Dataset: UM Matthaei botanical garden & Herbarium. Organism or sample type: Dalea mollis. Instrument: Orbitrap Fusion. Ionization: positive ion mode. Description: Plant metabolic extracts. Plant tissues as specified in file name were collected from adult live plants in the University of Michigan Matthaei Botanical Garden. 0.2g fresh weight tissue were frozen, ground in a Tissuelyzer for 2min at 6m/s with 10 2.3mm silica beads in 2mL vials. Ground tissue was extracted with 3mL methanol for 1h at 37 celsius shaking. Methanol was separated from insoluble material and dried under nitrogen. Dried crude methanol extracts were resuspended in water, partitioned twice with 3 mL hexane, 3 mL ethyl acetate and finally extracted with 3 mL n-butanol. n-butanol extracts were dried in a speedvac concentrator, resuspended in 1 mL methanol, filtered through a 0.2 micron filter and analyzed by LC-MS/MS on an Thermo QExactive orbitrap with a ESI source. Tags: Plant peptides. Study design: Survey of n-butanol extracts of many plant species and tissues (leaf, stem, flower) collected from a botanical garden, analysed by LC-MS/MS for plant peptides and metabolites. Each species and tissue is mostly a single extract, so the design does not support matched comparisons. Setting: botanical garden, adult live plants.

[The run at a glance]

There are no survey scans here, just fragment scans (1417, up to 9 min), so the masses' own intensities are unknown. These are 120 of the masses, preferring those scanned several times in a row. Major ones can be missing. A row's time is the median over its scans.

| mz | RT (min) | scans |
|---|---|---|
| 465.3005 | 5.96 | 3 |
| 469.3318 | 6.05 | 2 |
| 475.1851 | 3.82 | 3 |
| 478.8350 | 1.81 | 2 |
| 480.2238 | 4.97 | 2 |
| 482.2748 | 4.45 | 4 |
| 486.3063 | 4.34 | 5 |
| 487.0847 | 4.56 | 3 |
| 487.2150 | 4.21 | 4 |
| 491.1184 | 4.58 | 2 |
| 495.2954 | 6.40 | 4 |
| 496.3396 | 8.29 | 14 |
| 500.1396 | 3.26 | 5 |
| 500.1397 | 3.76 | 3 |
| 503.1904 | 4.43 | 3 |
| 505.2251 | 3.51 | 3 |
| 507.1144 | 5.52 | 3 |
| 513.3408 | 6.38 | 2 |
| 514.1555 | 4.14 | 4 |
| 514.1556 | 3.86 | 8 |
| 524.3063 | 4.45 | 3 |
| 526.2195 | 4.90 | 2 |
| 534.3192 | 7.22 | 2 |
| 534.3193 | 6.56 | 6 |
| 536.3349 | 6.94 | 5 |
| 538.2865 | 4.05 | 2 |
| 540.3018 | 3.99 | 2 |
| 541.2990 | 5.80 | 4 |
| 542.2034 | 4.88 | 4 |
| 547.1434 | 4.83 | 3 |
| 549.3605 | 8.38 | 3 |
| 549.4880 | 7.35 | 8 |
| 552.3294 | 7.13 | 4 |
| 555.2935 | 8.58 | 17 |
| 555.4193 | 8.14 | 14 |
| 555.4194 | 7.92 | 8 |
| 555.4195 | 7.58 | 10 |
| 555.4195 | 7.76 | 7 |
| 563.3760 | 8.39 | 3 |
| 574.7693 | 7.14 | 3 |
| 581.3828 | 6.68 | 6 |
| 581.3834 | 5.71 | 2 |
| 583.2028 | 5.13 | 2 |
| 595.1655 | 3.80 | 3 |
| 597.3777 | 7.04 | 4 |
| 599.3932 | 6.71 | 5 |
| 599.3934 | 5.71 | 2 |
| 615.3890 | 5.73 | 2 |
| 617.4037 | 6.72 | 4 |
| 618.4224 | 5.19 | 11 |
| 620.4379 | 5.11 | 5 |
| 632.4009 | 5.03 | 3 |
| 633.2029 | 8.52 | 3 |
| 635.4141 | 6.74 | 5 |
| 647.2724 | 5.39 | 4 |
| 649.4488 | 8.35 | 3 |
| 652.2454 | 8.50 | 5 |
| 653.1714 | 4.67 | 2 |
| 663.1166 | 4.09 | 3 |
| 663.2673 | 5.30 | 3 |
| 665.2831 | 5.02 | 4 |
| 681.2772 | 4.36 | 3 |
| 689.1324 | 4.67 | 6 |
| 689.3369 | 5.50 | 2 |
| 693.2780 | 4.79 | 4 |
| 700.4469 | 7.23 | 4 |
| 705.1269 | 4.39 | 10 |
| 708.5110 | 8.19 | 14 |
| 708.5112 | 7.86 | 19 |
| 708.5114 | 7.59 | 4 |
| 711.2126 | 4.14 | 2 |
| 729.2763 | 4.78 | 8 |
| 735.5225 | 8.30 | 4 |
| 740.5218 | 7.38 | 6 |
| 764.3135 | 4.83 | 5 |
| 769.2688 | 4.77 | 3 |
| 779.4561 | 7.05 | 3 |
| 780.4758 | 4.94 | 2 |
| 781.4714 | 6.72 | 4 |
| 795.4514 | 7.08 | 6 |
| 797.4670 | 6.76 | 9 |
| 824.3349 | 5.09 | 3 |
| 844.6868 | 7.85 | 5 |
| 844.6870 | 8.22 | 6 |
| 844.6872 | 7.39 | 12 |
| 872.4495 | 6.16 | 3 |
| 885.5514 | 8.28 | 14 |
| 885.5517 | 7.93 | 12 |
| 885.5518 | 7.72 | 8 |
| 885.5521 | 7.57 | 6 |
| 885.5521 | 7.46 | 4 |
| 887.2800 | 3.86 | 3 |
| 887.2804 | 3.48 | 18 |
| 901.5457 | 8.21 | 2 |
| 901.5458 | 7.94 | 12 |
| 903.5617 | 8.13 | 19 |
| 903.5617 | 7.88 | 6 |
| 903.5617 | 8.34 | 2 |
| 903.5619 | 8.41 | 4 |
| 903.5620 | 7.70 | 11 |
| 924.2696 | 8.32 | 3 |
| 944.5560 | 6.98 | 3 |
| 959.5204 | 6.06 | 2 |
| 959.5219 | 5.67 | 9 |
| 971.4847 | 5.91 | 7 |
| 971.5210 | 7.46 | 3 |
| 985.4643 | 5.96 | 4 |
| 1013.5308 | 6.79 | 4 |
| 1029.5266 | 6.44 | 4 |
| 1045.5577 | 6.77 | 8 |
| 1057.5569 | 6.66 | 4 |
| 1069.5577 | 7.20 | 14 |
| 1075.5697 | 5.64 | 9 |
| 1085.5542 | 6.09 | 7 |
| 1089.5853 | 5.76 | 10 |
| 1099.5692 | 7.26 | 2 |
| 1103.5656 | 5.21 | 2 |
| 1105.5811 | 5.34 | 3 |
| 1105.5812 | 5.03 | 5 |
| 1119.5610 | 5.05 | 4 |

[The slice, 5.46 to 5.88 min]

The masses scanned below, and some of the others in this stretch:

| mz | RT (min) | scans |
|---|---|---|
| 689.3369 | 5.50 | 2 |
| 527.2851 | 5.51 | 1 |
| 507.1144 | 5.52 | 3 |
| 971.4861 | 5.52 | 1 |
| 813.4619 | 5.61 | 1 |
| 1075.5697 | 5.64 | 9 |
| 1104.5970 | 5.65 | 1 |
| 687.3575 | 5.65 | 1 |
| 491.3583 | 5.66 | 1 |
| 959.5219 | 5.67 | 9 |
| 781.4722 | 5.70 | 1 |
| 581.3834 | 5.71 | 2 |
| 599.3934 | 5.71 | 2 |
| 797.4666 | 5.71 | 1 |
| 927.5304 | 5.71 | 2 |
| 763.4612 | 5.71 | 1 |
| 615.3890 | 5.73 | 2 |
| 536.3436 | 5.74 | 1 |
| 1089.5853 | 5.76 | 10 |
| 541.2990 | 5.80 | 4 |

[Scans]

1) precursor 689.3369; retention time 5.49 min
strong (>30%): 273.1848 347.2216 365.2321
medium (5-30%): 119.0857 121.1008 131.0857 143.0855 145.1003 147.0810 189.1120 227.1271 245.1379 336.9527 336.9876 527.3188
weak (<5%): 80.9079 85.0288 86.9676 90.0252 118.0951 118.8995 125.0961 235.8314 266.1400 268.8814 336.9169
Composition C33H53O15+; not identified further.
Peak formulas, by exact mass: 85.0288 = C4H5O2+; 119.0857 = C9H11+; 121.1008 = C9H13+; 125.0961 = C8H13O+; 131.0857 = C10H11+; 143.0855 = C11H11+; 145.1003 = C11H13+; 147.0810 = C10H11O+; 189.1120 = C9H17O4+; 227.1271 = C12H19O4+; 245.1379 = C12H21O5+; 273.1848 = C18H25O2+; 347.2216 = C21H31O4+; 365.2321 = C21H33O5+

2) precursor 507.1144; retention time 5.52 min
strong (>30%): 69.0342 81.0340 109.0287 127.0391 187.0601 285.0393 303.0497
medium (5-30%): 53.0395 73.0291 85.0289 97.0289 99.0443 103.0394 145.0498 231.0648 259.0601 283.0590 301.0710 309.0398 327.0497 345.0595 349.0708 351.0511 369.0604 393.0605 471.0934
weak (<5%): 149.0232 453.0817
Likely Quercetin-3-O-glucosyl-6''-acetate, CC(=O)OCC1OC(Oc2c(-c3ccc(O)c(O)c3)oc3cc(O)cc(O)c3c2=O)C(O)C(O)C1O or a close isomer (C23H22O13, [M+H]+).
Peak formulas, by exact mass: 53.0395 = C4H5+; 69.0342 = C4H5O+; 73.0291 = C3H5O2+; 81.0340 = C5H5O+; 85.0289 = C4H5O2+; 97.0289 = C5H5O2+; 99.0443 = C5H7O2+; 103.0394 = C4H7O3+; 109.0287 = C6H5O2+; 127.0391 = C6H7O3+; 145.0498 = C6H9O4+; 149.0232 = C8H5O3+; 187.0601 = C8H11O5+; 231.0648 = C13H11O4+; 259.0601 = C14H11O5+; 283.0590 = C16H11O5+; 285.0393 = C15H9O6+; 301.0710 = C16H13O6+; 303.0497 = C15H11O7+; 309.0398 = C17H9O6+; 327.0497 = C17H11O7+; 345.0595 = C17H13O8+; 349.0708 = C20H13O6+; 369.0604 = C19H13O8+; 393.0605 = C21H13O8+; 471.0934 = C23H19O11+ loss of 2 H2O
Candidates for C23H22O13 [M+H]+, with the chance of each: Quercetin-3-O-glucosyl-6''-acetate, CC(=O)OCC1OC(Oc2c(-c3ccc(O)c(O)c3)oc3cc(O)cc(O)c3c2=O)C(O)C(O)C1O: 10%; other: 90%

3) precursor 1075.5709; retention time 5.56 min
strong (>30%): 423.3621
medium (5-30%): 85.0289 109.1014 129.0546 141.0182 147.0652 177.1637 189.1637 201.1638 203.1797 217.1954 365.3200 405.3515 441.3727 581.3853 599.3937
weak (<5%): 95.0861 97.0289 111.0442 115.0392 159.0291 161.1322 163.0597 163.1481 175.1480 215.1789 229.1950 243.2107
Likely CC1OC(OC2CC(C)(C)CC3C4=CCC5C6(C)CCC(OC7OC(C(=O)O)C(O)C(O)C7OC7OC(CO)C(O)C(O)C7OC7OCC(O)C(O)C7O)C(C)(CO)C6CCC5(C)C4(C)CCC23C)C(O)C(O)C1O or a close isomer (C53H86O22, [M+H]+).
Peak formulas, by exact mass: 85.0289 = C4H5O2+; 95.0861 = C7H11+; 97.0289 = C5H5O2+; 109.1014 = C8H13+; 111.0442 = C6H7O2+; 129.0546 = C6H9O3+; 141.0182 = C6H5O4+; 147.0652 = C6H11O4+; 159.0291 = C6H7O5+; 163.1481 = C12H19+; 177.1637 = C13H21+; 189.1637 = C14H21+; 201.1638 = C15H21+; 203.1797 = C15H23+; 215.1789 = C16H23+; 217.1954 = C16H25+; 229.1950 = C17H25+; 243.2107 = C18H27+; 365.3200 = C27H41+; 405.3515 = C30H45+; 423.3621 = C30H47O+; 441.3727 = C30H49O2+; 599.3937 = C36H55O7+

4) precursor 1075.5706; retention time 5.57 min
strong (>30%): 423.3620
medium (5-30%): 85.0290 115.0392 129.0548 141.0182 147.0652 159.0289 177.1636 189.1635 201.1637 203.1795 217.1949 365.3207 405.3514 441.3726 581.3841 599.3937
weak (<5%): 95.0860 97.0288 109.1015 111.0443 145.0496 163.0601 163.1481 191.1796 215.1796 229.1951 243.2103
Likely CC1OC(OC2CC(C)(C)CC3C4=CCC5C6(C)CCC(OC7OC(C(=O)O)C(O)C(O)C7OC7OC(CO)C(O)C(O)C7OC7OCC(O)C(O)C7O)C(C)(CO)C6CCC5(C)C4(C)CCC23C)C(O)C(O)C1O or a close isomer (C53H86O22, [M+H]+).
Peak formulas, by exact mass: 85.0290 = C4H5O2+; 97.0288 = C5H5O2+; 109.1015 = C8H13+; 115.0392 = C5H7O3+; 129.0548 = C6H9O3+; 141.0182 = C6H5O4+; 147.0652 = C6H11O4+; 159.0289 = C6H7O5+; 163.0601 = C6H11O5+; 177.1636 = C13H21+; 189.1635 = C14H21+; 201.1637 = C15H21+; 203.1795 = C15H23+; 217.1949 = C16H25+; 229.1951 = C17H25+; 365.3207 = C27H41+; 405.3514 = C30H45+; 423.3620 = C30H47O+; 441.3726 = C30H49O2+; 599.3937 = C36H55O7+

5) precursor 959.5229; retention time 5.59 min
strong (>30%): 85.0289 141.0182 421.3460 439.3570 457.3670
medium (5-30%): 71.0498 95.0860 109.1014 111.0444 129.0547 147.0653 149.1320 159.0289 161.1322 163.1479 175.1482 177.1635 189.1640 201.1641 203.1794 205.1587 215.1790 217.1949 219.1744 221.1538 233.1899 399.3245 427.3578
Likely formula C48H78O19 ([M+H]+, ion C48H79O19+).
Peak formulas, by exact mass: 71.0498 = C4H7O+; 85.0289 = C4H5O2+; 95.0860 = C7H11+; 109.1014 = C8H13+; 111.0444 = C6H7O2+; 129.0547 = C6H9O3+; 141.0182 = C6H5O4+; 147.0653 = C6H11O4+; 149.1320 = C11H17+; 159.0289 = C6H7O5+; 161.1322 = C12H17+; 163.1479 = C12H19+; 175.1482 = C13H19+; 177.1635 = C13H21+; 189.1640 = C14H21+; 201.1641 = C15H21+; 203.1794 = C15H23+; 205.1587 = C14H21O+; 215.1790 = C16H23+; 217.1949 = C16H25+; 219.1744 = C15H23O+; 221.1538 = C14H21O2+; 233.1899 = C16H25O+; 399.3245 = C27H43O2+; 421.3460 = C30H45O+; 427.3578 = C29H47O2+; 439.3570 = C30H47O2+; 457.3670 = C30H49O3+
Candidates for C48H78O19 [M+H]+, with the chance of each: CC1OC(OC2C(OC3C(OC4CCC5(C)C(CCC6(C)C5CC=C5C7CC(C)(CO)CC(O)C7(C)CCC56C)C4(C)CO)OC(C(=O)O)C(O)C3O)OC(CO)C(O)C2O)C(O)C(O)C1O: 20%; soyasaponin A3, CC1OC(OC2C(OC3C(OC4CCC5(C)C(CCC6(C)C5CC=C5C7CC(C)(C)C(O)C(O)C7(C)CCC56C)C4(C)CO)OC(C(=O)O)C(O)C3O)OC(CO)C(O)C2O)C(O)C(O)C1O: 10%; other: 70%

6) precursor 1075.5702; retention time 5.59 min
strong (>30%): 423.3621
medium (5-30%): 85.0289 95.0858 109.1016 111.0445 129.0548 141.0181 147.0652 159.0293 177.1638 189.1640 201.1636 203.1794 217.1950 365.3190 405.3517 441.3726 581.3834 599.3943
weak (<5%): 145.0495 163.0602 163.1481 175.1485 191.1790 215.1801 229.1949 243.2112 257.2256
Likely CC1OC(OC2CC(C)(C)CC3C4=CCC5C6(C)CCC(OC7OC(C(=O)O)C(O)C(O)C7OC7OC(CO)C(O)C(O)C7OC7OCC(O)C(O)C7O)C(C)(CO)C6CCC5(C)C4(C)CCC23C)C(O)C(O)C1O or a close isomer (C53H86O22, [M+H]+).
Peak formulas, by exact mass: 85.0289 = C4H5O2+; 95.0858 = C7H11+; 109.1016 = C8H13+; 111.0445 = C6H7O2+; 129.0548 = C6H9O3+; 141.0181 = C6H5O4+; 145.0495 = C6H9O4+; 147.0652 = C6H11O4+; 159.0293 = C6H7O5+; 163.0602 = C6H11O5+; 163.1481 = C12H19+; 175.1485 = C13H19+; 177.1638 = C13H21+; 189.1640 = C14H21+; 191.1790 = C14H23+; 201.1636 = C15H21+; 203.1794 = C15H23+; 215.1801 = C16H23+; 217.1950 = C16H25+; 229.1949 = C17H25+; 243.2112 = C18H27+; 257.2256 = C19H29+; 365.3190 = C27H41+; 405.3517 = C30H45+; 423.3621 = C30H47O+; 441.3726 = C30H49O2+; 599.3943 = C36H55O7+

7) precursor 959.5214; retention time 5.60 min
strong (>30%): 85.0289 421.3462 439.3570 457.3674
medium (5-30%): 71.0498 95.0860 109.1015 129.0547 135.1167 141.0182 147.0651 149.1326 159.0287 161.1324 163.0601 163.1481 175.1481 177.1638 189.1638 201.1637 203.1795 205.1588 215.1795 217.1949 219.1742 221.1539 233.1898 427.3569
Likely formula C48H78O19 ([M+H]+, ion C48H79O19+).
Peak formulas, by exact mass: 71.0498 = C4H7O+; 85.0289 = C4H5O2+; 95.0860 = C7H11+; 109.1015 = C8H13+; 129.0547 = C6H9O3+; 135.1167 = C10H15+; 141.0182 = C6H5O4+; 147.0651 = C6H11O4+; 149.1326 = C11H17+; 159.0287 = C6H7O5+; 161.1324 = C12H17+; 163.0601 = C6H11O5+; 163.1481 = C12H19+; 175.1481 = C13H19+; 177.1638 = C13H21+; 189.1638 = C14H21+; 201.1637 = C15H21+; 203.1795 = C15H23+; 205.1588 = C14H21O+; 215.1795 = C16H23+; 217.1949 = C16H25+; 219.1742 = C15H23O+; 221.1539 = C14H21O2+; 233.1898 = C16H25O+; 421.3462 = C30H45O+; 427.3569 = C29H47O2+; 439.3570 = C30H47O2+; 457.3674 = C30H49O3+
Candidates for C48H78O19 [M+H]+, with the chance of each: CC1OC(OC2C(OC3C(OC4CCC5(C)C(CCC6(C)C5CC=C5C7CC(C)(CO)CC(O)C7(C)CCC56C)C4(C)CO)OC(C(=O)O)C(O)C3O)OC(CO)C(O)C2O)C(O)C(O)C1O: 20%; soyasaponin A3, CC1OC(OC2C(OC3C(OC4CCC5(C)C(CCC6(C)C5CC=C5C7CC(C)(C)C(O)C(O)C7(C)CCC56C)C4(C)CO)OC(C(=O)O)C(O)C3O)OC(CO)C(O)C2O)C(O)C(O)C1O: 10%; other: 70%

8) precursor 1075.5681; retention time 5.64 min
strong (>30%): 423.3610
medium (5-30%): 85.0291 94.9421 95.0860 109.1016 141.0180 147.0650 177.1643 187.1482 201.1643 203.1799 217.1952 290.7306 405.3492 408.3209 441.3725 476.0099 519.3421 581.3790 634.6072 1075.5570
Likely CC1OC(OC2CC(C)(C)CC3C4=CCC5C6(C)CCC(OC7OC(C(=O)O)C(O)C(O)C7OC7OC(CO)C(O)C(O)C7OC7OCC(O)C(O)C7O)C(C)(CO)C6CCC5(C)C4(C)CCC23C)C(O)C(O)C1O or a close isomer (C53H86O22, [M+H]+).
Peak formulas, by exact mass: 85.0291 = C4H5O2+; 95.0860 = C7H11+; 109.1016 = C8H13+; 141.0180 = C6H5O4+; 147.0650 = C6H11O4+; 177.1643 = C13H21+; 187.1482 = C14H19+; 201.1643 = C15H21+; 203.1799 = C15H23+; 217.1952 = C16H25+; 423.3610 = C30H47O+; 441.3725 = C30H49O2+; 1075.5570 = C53H87O22+ precursor

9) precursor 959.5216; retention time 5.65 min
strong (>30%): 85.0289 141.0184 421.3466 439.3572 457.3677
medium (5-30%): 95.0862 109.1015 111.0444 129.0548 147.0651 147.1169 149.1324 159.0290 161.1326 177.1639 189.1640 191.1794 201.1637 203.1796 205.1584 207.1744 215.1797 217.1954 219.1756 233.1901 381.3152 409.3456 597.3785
Likely formula C48H78O19 ([M+H]+, ion C48H79O19+).
Peak formulas, by exact mass: 85.0289 = C4H5O2+; 95.0862 = C7H11+; 109.1015 = C8H13+; 111.0444 = C6H7O2+; 129.0548 = C6H9O3+; 141.0184 = C6H5O4+; 147.0651 = C6H11O4+; 147.1169 = C11H15+; 149.1324 = C11H17+; 159.0290 = C6H7O5+; 161.1326 = C12H17+; 177.1639 = C13H21+; 189.1640 = C14H21+; 191.1794 = C14H23+; 201.1637 = C15H21+; 203.1796 = C15H23+; 205.1584 = C14H21O+; 207.1744 = C14H23O+; 215.1797 = C16H23+; 217.1954 = C16H25+; 233.1901 = C16H25O+; 381.3152 = C27H41O+; 409.3456 = C29H45O+; 421.3466 = C30H45O+; 439.3572 = C30H47O2+; 457.3677 = C30H49O3+; 597.3785 = C36H53O7+
Candidates for C48H78O19 [M+H]+, with the chance of each: CC1OC(OC2C(OC3C(OC4CCC5(C)C(CCC6(C)C5CC=C5C7CC(C)(CO)CC(O)C7(C)CCC56C)C4(C)CO)OC(C(=O)O)C(O)C3O)OC(CO)C(O)C2O)C(O)C(O)C1O: 20%; soyasaponin A3, CC1OC(OC2C(OC3C(OC4CCC5(C)C(CCC6(C)C5CC=C5C7CC(C)(C)C(O)C(O)C7(C)CCC56C)C4(C)CO)OC(C(=O)O)C(O)C3O)OC(CO)C(O)C2O)C(O)C(O)C1O: 10%; other: 70%

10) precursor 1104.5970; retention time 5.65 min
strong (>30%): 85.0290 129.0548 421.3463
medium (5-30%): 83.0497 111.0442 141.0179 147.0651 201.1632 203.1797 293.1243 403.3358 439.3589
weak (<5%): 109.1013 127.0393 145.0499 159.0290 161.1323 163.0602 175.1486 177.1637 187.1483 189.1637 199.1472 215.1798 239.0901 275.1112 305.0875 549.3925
Tentative composition C54H90NO22+. This ion alone may not settle the call.
Peak formulas, by exact mass: 83.0497 = C5H7O+; 85.0290 = C4H5O2+; 111.0442 = C6H7O2+; 127.0393 = C6H7O3+; 129.0548 = C6H9O3+; 141.0179 = C6H5O4+; 145.0499 = C6H9O4+; 147.0651 = C6H11O4+; 159.0290 = C6H7O5+; 163.0602 = C6H11O5+; 177.1637 = C13H21+; 187.1483 = C14H19+; 201.1632 = C15H21+; 203.1797 = C15H23+; 215.1798 = C16H23+; 293.1243 = C12H21O8+; 305.0875 = C12H17O9+; 403.3358 = C30H43+; 421.3463 = C30H45O+; 439.3589 = C30H47O2+

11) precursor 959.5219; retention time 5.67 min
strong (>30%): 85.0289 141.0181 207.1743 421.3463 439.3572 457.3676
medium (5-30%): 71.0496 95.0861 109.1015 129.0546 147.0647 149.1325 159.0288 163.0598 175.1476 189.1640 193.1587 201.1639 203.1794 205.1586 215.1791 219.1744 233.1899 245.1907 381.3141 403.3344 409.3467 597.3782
Likely formula C48H78O19 ([M+H]+, ion C48H79O19+).
Peak formulas, by exact mass: 71.0496 = C4H7O+; 85.0289 = C4H5O2+; 95.0861 = C7H11+; 109.1015 = C8H13+; 129.0546 = C6H9O3+; 141.0181 = C6H5O4+; 147.0647 = C6H11O4+; 149.1325 = C11H17+; 159.0288 = C6H7O5+; 163.0598 = C6H11O5+; 175.1476 = C13H19+; 189.1640 = C14H21+; 193.1587 = C13H21O+; 201.1639 = C15H21+; 203.1794 = C15H23+; 205.1586 = C14H21O+; 207.1743 = C14H23O+; 215.1791 = C16H23+; 219.1744 = C15H23O+; 233.1899 = C16H25O+; 245.1907 = C17H25O+; 381.3141 = C27H41O+; 403.3344 = C30H43+; 409.3467 = C29H45O+; 421.3463 = C30H45O+; 439.3572 = C30H47O2+; 457.3676 = C30H49O3+; 597.3782 = C36H53O7+
Candidates for C48H78O19 [M+H]+, with the chance of each: CC1OC(OC2C(OC3C(OC4CCC5(C)C(CCC6(C)C5CC=C5C7CC(C)(CO)CC(O)C7(C)CCC56C)C4(C)CO)OC(C(=O)O)C(O)C3O)OC(CO)C(O)C2O)C(O)C(O)C1O: 20%; soyasaponin A3, CC1OC(OC2C(OC3C(OC4CCC5(C)C(CCC6(C)C5CC=C5C7CC(C)(C)C(O)C(O)C7(C)CCC56C)C4(C)CO)OC(C(=O)O)C(O)C3O)OC(CO)C(O)C2O)C(O)C(O)C1O: 10%; other: 70%

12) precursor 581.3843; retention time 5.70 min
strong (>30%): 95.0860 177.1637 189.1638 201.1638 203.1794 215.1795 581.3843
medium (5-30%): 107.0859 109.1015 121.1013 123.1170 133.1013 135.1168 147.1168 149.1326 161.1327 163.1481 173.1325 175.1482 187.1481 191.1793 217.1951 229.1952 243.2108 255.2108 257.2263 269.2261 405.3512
Tentative composition C36H53O6+.
Peak formulas, by exact mass: 95.0860 = C7H11+; 107.0859 = C8H11+; 109.1015 = C8H13+; 121.1013 = C9H13+; 123.1170 = C9H15+; 133.1013 = C10H13+; 135.1168 = C10H15+; 147.1168 = C11H15+; 149.1326 = C11H17+; 161.1327 = C12H17+; 163.1481 = C12H19+; 173.1325 = C13H17+; 175.1482 = C13H19+; 177.1637 = C13H21+; 187.1481 = C14H19+; 189.1638 = C14H21+; 191.1793 = C14H23+; 201.1638 = C15H21+; 203.1794 = C15H23+; 215.1795 = C16H23+; 217.1951 = C16H25+; 229.1952 = C17H25+; 243.2108 = C18H27+; 255.2108 = C19H27+; 257.2263 = C19H29+; 269.2261 = C20H29+; 405.3512 = C30H45+; 581.3843 = C36H53O6+ precursor

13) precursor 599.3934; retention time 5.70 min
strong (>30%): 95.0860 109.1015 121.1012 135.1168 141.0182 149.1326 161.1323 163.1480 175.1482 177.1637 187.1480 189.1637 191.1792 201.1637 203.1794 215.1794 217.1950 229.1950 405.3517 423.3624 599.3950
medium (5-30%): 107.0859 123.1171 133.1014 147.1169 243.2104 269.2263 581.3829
[M+H-2H2O]+ of C36H58O9; a weak lead is soyasapogenol B 3-O-beta-glucuronide, CC1(C)CC(O)C2(C)CCC3(C)C(=CCC4C5(C)CCC(OC6OC(C(=O)O)C(O)C(O)C6O)C(C)(CO)C5CCC43C)C2C1 or something close to it.
Peak formulas, by exact mass: 95.0860 = C7H11+; 107.0859 = C8H11+; 109.1015 = C8H13+; 121.1012 = C9H13+; 123.1171 = C9H15+; 133.1014 = C10H13+; 135.1168 = C10H15+; 141.0182 = C6H5O4+; 147.1169 = C11H15+; 149.1326 = C11H17+; 161.1323 = C12H17+; 163.1480 = C12H19+; 175.1482 = C13H19+; 177.1637 = C13H21+; 187.1480 = C14H19+; 189.1637 = C14H21+; 191.1792 = C14H23+; 201.1637 = C15H21+; 203.1794 = C15H23+; 215.1794 = C16H23+; 217.1950 = C16H25+; 229.1950 = C17H25+; 243.2104 = C18H27+; 269.2263 = C20H29+; 405.3517 = C30H45+; 423.3624 = C30H47O+; 581.3829 = C36H53O6+ loss of H2O; 599.3950 = C36H55O7+ precursor
Candidates for C36H58O9 [M+H-2H2O]+, with the chance of each: soyasapogenol B 3-O-beta-glucuronide, CC1(C)CC(O)C2(C)CCC3(C)C(=CCC4C5(C)CCC(OC6OC(C(=O)O)C(O)C(O)C6O)C(C)(CO)C5CCC43C)C2C1: 24%; other: 76%

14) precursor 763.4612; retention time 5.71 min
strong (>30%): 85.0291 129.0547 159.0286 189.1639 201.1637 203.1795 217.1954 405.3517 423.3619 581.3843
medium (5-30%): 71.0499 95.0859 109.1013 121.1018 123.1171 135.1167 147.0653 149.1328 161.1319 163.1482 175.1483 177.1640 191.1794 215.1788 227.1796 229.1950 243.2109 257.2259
Tentative composition C42H67O12+.
Peak formulas, by exact mass: 71.0499 = C4H7O+; 85.0291 = C4H5O2+; 95.0859 = C7H11+; 109.1013 = C8H13+; 121.1018 = C9H13+; 123.1171 = C9H15+; 129.0547 = C6H9O3+; 135.1167 = C10H15+; 147.0653 = C6H11O4+; 149.1328 = C11H17+; 159.0286 = C6H7O5+; 161.1319 = C12H17+; 163.1482 = C12H19+; 175.1483 = C13H19+; 177.1640 = C13H21+; 189.1639 = C14H21+; 191.1794 = C14H23+; 201.1637 = C15H21+; 203.1795 = C15H23+; 215.1788 = C16H23+; 217.1954 = C16H25+; 227.1796 = C17H23+; 229.1950 = C17H25+; 243.2109 = C18H27+; 257.2259 = C19H29+; 405.3517 = C30H45+; 423.3619 = C30H47O+; 581.3843 = C36H53O6+

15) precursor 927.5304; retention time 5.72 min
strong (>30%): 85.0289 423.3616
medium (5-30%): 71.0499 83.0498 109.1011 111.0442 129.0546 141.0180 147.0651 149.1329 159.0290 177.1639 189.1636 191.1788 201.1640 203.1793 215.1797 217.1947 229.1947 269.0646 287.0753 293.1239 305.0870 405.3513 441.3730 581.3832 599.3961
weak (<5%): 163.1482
Likely formula C48H78O17 ([M+H]+, ion C48H79O17+).
Peak formulas, by exact mass: 71.0499 = C4H7O+; 83.0498 = C5H7O+; 85.0289 = C4H5O2+; 109.1011 = C8H13+; 111.0442 = C6H7O2+; 129.0546 = C6H9O3+; 141.0180 = C6H5O4+; 147.0651 = C6H11O4+; 149.1329 = C11H17+; 159.0290 = C6H7O5+; 163.1482 = C12H19+; 177.1639 = C13H21+; 189.1636 = C14H21+; 191.1788 = C14H23+; 201.1640 = C15H21+; 203.1793 = C15H23+; 215.1797 = C16H23+; 217.1947 = C16H25+; 229.1947 = C17H25+; 269.0646 = C12H13O7+; 287.0753 = C12H15O8+; 293.1239 = C12H21O8+; 305.0870 = C12H17O9+; 405.3513 = C30H45+; 423.3616 = C30H47O+; 441.3730 = C30H49O2+; 581.3832 = C36H53O6+; 599.3961 = C36H55O7+

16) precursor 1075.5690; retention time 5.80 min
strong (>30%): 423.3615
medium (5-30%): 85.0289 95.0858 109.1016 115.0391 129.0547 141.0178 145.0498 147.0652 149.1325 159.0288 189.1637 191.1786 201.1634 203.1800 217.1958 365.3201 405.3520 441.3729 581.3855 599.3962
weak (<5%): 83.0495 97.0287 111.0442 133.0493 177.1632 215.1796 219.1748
Likely CC1OC(OC2CC(C)(C)CC3C4=CCC5C6(C)CCC(OC7OC(C(=O)O)C(O)C(O)C7OC7OC(CO)C(O)C(O)C7OC7OCC(O)C(O)C7O)C(C)(CO)C6CCC5(C)C4(C)CCC23C)C(O)C(O)C1O or a close isomer (C53H86O22, [M+H]+).
Peak formulas, by exact mass: 83.0495 = C5H7O+; 85.0289 = C4H5O2+; 95.0858 = C7H11+; 97.0287 = C5H5O2+; 109.1016 = C8H13+; 111.0442 = C6H7O2+; 115.0391 = C5H7O3+; 129.0547 = C6H9O3+; 133.0493 = C5H9O4+; 141.0178 = C6H5O4+; 145.0498 = C6H9O4+; 147.0652 = C6H11O4+; 149.1325 = C11H17+; 159.0288 = C6H7O5+; 177.1632 = C13H21+; 189.1637 = C14H21+; 191.1786 = C14H23+; 201.1634 = C15H21+; 203.1800 = C15H23+; 215.1796 = C16H23+; 217.1958 = C16H25+; 219.1748 = C15H23O+; 365.3201 = C27H41+; 405.3520 = C30H45+; 423.3615 = C30H47O+; 441.3729 = C30H49O2+; 599.3962 = C36H55O7+

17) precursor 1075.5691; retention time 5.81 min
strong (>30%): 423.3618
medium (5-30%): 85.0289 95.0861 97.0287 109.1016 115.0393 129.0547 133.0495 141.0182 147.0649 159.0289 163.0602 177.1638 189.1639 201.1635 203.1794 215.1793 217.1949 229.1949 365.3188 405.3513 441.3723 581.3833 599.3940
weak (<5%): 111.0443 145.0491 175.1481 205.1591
Likely CC1OC(OC2CC(C)(C)CC3C4=CCC5C6(C)CCC(OC7OC(C(=O)O)C(O)C(O)C7OC7OC(CO)C(O)C(O)C7OC7OCC(O)C(O)C7O)C(C)(CO)C6CCC5(C)C4(C)CCC23C)C(O)C(O)C1O or a close isomer (C53H86O22, [M+H]+).
Peak formulas, by exact mass: 85.0289 = C4H5O2+; 95.0861 = C7H11+; 97.0287 = C5H5O2+; 109.1016 = C8H13+; 111.0443 = C6H7O2+; 115.0393 = C5H7O3+; 129.0547 = C6H9O3+; 133.0495 = C5H9O4+; 141.0182 = C6H5O4+; 145.0491 = C6H9O4+; 147.0649 = C6H11O4+; 159.0289 = C6H7O5+; 163.0602 = C6H11O5+; 175.1481 = C13H19+; 177.1638 = C13H21+; 189.1639 = C14H21+; 201.1635 = C15H21+; 203.1794 = C15H23+; 205.1591 = C14H21O+; 215.1793 = C16H23+; 217.1949 = C16H25+; 229.1949 = C17H25+; 365.3188 = C27H41+; 405.3513 = C30H45+; 423.3618 = C30H47O+; 441.3723 = C30H49O2+; 599.3940 = C36H55O7+

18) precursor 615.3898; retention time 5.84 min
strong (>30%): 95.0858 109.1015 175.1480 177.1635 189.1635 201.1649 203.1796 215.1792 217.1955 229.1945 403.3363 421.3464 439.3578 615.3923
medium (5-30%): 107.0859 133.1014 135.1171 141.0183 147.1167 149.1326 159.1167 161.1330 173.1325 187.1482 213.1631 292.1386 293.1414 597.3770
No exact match. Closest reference: a known compound, CC(=O)OCC1(C)C(OC(C)=O)CCC2(C)CC3CCC4=C(CC(=O)C5C4(C)CCC(OC(C)=O)C5(C)C)CC3(C)CC21 ([M+H]+ 599.3942), shifted by +15.9949 (+O). Ion C36H55O8+, neutral C36H54O8. Treat the relationship as a lead only.
Peak formulas, by exact mass: 95.0858 = C7H11+; 107.0859 = C8H11+; 109.1015 = C8H13+; 133.1014 = C10H13+; 135.1171 = C10H15+; 141.0183 = C6H5O4+; 147.1167 = C11H15+; 149.1326 = C11H17+; 159.1167 = C12H15+; 161.1330 = C12H17+; 173.1325 = C13H17+; 175.1480 = C13H19+; 177.1635 = C13H21+; 187.1482 = C14H19+; 189.1635 = C14H21+; 203.1796 = C15H23+; 213.1631 = C16H21+; 215.1792 = C16H23+; 217.1955 = C16H25+; 229.1945 = C17H25+; 421.3464 = C30H45O+; 439.3578 = C30H47O2+; 597.3770 = C36H53O7+ loss of H2O; 615.3923 = C36H55O8+ precursor

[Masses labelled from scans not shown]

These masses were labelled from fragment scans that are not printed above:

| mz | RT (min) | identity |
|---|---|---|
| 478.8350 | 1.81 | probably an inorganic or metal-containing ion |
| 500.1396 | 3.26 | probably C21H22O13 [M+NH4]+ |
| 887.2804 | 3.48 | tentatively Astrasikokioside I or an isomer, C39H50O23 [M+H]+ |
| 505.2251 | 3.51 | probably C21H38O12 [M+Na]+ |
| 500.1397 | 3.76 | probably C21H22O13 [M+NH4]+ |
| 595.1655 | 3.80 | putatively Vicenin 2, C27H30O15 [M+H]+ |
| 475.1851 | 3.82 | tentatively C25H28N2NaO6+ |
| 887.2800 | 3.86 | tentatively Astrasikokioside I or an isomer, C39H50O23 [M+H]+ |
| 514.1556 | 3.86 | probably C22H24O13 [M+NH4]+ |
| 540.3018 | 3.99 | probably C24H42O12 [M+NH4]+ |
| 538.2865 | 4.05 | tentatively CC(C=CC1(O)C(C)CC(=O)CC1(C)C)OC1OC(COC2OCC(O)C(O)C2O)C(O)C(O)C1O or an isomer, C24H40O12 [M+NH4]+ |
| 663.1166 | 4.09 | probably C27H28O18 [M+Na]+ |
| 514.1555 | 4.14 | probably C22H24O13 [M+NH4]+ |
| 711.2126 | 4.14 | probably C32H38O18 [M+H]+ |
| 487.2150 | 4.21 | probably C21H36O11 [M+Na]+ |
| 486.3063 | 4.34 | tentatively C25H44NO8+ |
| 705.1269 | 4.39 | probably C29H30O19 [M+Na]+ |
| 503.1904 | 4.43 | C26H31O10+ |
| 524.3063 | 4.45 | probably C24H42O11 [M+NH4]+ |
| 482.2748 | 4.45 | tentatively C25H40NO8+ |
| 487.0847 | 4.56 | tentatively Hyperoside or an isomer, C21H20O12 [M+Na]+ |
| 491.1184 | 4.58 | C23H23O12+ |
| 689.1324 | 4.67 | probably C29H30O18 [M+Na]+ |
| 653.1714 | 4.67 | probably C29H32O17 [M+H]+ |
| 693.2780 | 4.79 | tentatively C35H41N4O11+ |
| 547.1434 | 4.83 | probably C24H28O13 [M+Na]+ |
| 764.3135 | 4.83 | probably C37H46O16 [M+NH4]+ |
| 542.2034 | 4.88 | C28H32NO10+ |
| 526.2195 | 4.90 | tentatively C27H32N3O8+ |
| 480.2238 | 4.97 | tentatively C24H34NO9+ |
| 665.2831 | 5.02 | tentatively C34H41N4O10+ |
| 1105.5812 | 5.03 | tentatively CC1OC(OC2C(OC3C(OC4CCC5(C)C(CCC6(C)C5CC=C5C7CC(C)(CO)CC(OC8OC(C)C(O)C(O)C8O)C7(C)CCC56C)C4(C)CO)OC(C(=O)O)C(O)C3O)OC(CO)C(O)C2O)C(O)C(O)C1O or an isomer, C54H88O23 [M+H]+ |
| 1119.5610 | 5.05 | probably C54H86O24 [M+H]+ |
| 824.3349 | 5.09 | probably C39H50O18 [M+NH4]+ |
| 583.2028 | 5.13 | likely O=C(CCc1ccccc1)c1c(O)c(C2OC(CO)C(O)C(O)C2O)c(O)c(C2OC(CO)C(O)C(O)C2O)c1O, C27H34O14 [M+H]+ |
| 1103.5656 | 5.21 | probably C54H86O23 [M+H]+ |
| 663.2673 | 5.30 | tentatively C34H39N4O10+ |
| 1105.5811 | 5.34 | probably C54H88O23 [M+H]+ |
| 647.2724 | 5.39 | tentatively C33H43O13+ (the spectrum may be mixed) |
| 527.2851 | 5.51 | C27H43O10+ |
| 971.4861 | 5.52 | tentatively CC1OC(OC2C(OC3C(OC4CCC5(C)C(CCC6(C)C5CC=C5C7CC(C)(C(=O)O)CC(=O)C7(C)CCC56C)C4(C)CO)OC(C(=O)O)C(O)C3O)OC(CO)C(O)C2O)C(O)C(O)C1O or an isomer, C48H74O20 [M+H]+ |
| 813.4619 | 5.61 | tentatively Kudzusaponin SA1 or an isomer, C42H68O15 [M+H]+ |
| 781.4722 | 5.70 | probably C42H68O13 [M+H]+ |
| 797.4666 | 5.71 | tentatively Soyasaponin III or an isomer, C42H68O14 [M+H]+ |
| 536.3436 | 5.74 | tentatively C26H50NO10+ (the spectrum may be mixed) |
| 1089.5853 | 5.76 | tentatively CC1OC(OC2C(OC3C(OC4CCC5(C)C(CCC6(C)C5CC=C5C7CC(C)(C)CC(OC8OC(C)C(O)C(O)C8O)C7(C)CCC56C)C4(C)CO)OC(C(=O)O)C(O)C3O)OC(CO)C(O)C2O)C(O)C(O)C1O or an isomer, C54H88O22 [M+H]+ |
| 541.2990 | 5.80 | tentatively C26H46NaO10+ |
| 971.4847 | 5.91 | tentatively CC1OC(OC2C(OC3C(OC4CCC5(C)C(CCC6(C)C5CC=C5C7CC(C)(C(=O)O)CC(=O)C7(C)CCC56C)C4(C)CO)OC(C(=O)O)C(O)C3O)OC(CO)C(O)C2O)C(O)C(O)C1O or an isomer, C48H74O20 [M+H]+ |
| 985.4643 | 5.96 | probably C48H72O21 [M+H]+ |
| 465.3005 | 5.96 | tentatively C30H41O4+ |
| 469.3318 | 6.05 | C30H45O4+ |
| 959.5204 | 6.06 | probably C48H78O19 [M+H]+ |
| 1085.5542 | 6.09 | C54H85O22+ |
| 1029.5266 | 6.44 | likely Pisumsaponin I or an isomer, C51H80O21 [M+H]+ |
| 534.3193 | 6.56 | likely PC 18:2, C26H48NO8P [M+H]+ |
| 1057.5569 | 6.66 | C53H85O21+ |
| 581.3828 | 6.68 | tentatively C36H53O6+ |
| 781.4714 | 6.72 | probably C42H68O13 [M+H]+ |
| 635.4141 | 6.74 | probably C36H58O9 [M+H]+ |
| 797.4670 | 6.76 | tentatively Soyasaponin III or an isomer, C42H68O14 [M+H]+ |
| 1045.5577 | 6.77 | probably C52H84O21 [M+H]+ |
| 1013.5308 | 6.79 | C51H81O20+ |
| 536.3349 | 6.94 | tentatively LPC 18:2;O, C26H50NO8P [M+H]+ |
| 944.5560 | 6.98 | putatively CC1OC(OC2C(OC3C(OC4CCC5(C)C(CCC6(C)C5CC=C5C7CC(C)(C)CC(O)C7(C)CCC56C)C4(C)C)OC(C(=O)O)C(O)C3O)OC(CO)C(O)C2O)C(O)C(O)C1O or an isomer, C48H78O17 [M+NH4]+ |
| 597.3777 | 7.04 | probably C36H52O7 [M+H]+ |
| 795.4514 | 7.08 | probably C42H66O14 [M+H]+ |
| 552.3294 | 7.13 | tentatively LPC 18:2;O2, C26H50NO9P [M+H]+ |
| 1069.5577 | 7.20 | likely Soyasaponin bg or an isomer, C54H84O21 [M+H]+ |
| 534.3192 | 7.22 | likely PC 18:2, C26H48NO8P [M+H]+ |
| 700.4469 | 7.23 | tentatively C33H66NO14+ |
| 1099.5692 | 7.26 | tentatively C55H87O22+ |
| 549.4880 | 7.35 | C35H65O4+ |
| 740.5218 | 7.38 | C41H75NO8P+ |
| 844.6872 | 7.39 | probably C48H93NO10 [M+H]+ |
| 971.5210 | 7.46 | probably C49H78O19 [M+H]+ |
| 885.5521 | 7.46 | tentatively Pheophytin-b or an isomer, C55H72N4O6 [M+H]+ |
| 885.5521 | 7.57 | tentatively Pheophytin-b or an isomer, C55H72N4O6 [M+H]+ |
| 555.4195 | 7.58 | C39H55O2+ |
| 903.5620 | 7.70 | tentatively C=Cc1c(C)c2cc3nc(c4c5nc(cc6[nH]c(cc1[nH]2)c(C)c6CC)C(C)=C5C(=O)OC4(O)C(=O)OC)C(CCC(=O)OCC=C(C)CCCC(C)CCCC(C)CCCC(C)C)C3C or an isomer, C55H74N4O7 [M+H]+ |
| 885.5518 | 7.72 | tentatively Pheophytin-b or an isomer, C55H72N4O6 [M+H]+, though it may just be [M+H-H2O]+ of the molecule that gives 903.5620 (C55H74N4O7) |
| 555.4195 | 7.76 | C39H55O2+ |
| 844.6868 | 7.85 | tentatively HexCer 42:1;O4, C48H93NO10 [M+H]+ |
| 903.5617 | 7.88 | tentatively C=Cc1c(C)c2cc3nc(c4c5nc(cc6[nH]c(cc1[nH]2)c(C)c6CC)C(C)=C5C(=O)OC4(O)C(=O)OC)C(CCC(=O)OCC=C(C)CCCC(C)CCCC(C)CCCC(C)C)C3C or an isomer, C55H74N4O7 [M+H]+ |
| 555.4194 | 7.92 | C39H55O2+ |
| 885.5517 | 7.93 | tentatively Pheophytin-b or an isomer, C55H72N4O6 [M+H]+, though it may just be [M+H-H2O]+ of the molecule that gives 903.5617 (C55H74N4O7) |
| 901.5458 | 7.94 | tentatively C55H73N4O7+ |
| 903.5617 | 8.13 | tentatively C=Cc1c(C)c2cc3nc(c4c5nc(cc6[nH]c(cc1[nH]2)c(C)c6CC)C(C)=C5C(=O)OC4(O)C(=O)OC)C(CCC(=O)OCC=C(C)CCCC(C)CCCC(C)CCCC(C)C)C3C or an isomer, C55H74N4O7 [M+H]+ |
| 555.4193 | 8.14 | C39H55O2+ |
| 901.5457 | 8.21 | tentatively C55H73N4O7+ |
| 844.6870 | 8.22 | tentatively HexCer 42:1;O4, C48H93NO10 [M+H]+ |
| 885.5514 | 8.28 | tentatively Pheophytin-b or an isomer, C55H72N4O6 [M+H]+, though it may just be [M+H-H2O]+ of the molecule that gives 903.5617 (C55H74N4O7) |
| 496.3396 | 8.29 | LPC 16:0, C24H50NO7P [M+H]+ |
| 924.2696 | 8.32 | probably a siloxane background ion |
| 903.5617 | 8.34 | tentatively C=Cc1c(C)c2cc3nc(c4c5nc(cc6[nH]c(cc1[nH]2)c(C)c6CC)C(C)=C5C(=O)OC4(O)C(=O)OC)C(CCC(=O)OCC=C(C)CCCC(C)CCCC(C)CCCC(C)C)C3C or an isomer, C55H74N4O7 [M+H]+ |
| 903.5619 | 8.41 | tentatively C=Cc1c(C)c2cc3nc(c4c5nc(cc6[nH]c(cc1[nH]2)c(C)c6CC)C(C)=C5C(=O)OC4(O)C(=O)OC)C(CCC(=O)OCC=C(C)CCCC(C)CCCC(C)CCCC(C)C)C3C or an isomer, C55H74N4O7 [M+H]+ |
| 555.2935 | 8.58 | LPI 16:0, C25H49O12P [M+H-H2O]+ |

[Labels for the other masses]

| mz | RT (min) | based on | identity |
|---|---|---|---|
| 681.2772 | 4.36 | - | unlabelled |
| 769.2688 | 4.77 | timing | probably [M+Na]+ of the molecule that gives 764.3135 (C37H46O16) |
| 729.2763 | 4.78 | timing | probably [M+H-H2O]+ of the molecule that gives 764.3135 (C37H46O16) |
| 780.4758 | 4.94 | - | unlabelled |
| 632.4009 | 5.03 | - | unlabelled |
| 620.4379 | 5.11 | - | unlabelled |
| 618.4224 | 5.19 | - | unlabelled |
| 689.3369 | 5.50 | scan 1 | C33H53O15+ |
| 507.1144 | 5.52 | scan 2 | likely Quercetin-3-O-glucosyl-6''-acetate or an isomer, C23H22O13 [M+H]+ |
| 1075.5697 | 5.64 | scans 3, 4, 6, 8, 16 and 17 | likely CC1OC(OC2CC(C)(C)CC3C4=CCC5C6(C)CCC(OC7OC(C(=O)O)C(O)C(O)C7OC7OC(CO)C(O)C(O)C7OC7OCC(O)C(O)C7O)C(C)(CO)C6CCC5(C)C4(C)CCC23C)C(O)C(O)C1O or an isomer, C53H86O22 [M+H]+ |
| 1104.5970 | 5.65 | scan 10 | tentatively C54H90NO22+ |
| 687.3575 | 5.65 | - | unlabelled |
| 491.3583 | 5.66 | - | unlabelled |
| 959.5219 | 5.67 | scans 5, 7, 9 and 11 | probably C48H78O19 [M+H]+ |
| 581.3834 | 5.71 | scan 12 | tentatively C36H53O6+ |
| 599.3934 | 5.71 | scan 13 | tentatively soyasapogenol B 3-O-beta-glucuronide or an isomer, C36H58O9 [M+H-2H2O]+ |
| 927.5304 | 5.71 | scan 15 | probably C48H78O17 [M+H]+ |
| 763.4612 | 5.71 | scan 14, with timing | probably [M+H-H2O]+ of the molecule that gives 781.4722 (C42H68O13) |
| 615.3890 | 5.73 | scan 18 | probably C36H54O8 [M+H]+ |
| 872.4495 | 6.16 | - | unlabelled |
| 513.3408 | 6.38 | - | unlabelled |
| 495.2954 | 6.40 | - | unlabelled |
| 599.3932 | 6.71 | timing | probably [M+H-2H2O]+ of the molecule that gives 635.4141 (C36H58O9) |
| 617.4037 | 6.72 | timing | probably [M+H-H2O]+ of the molecule that gives 635.4141 (C36H58O9) |
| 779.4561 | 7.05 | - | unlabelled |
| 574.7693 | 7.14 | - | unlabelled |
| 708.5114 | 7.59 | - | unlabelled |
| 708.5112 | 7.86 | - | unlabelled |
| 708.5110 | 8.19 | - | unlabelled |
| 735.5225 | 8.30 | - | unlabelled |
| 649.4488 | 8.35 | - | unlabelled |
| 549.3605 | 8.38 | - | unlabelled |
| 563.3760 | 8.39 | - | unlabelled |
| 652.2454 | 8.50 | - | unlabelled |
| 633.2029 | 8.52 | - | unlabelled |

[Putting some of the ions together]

- At 4.83 min, 3 masses probably come from one molecule, C37H46O16: 764.3135 [M+NH4]+, 769.2688 [M+Na]+ and 729.2763 [M+H-H2O]+.
- At 5.70 min, 2 masses probably come from one molecule, C42H68O13: 781.4722 [M+H]+ and 763.4612 [M+H-H2O]+.
- At 6.74 min, 3 masses probably come from one molecule, C36H58O9: 635.4141 [M+H]+, 617.4037 [M+H-H2O]+ and 599.3932 [M+H-2H2O]+.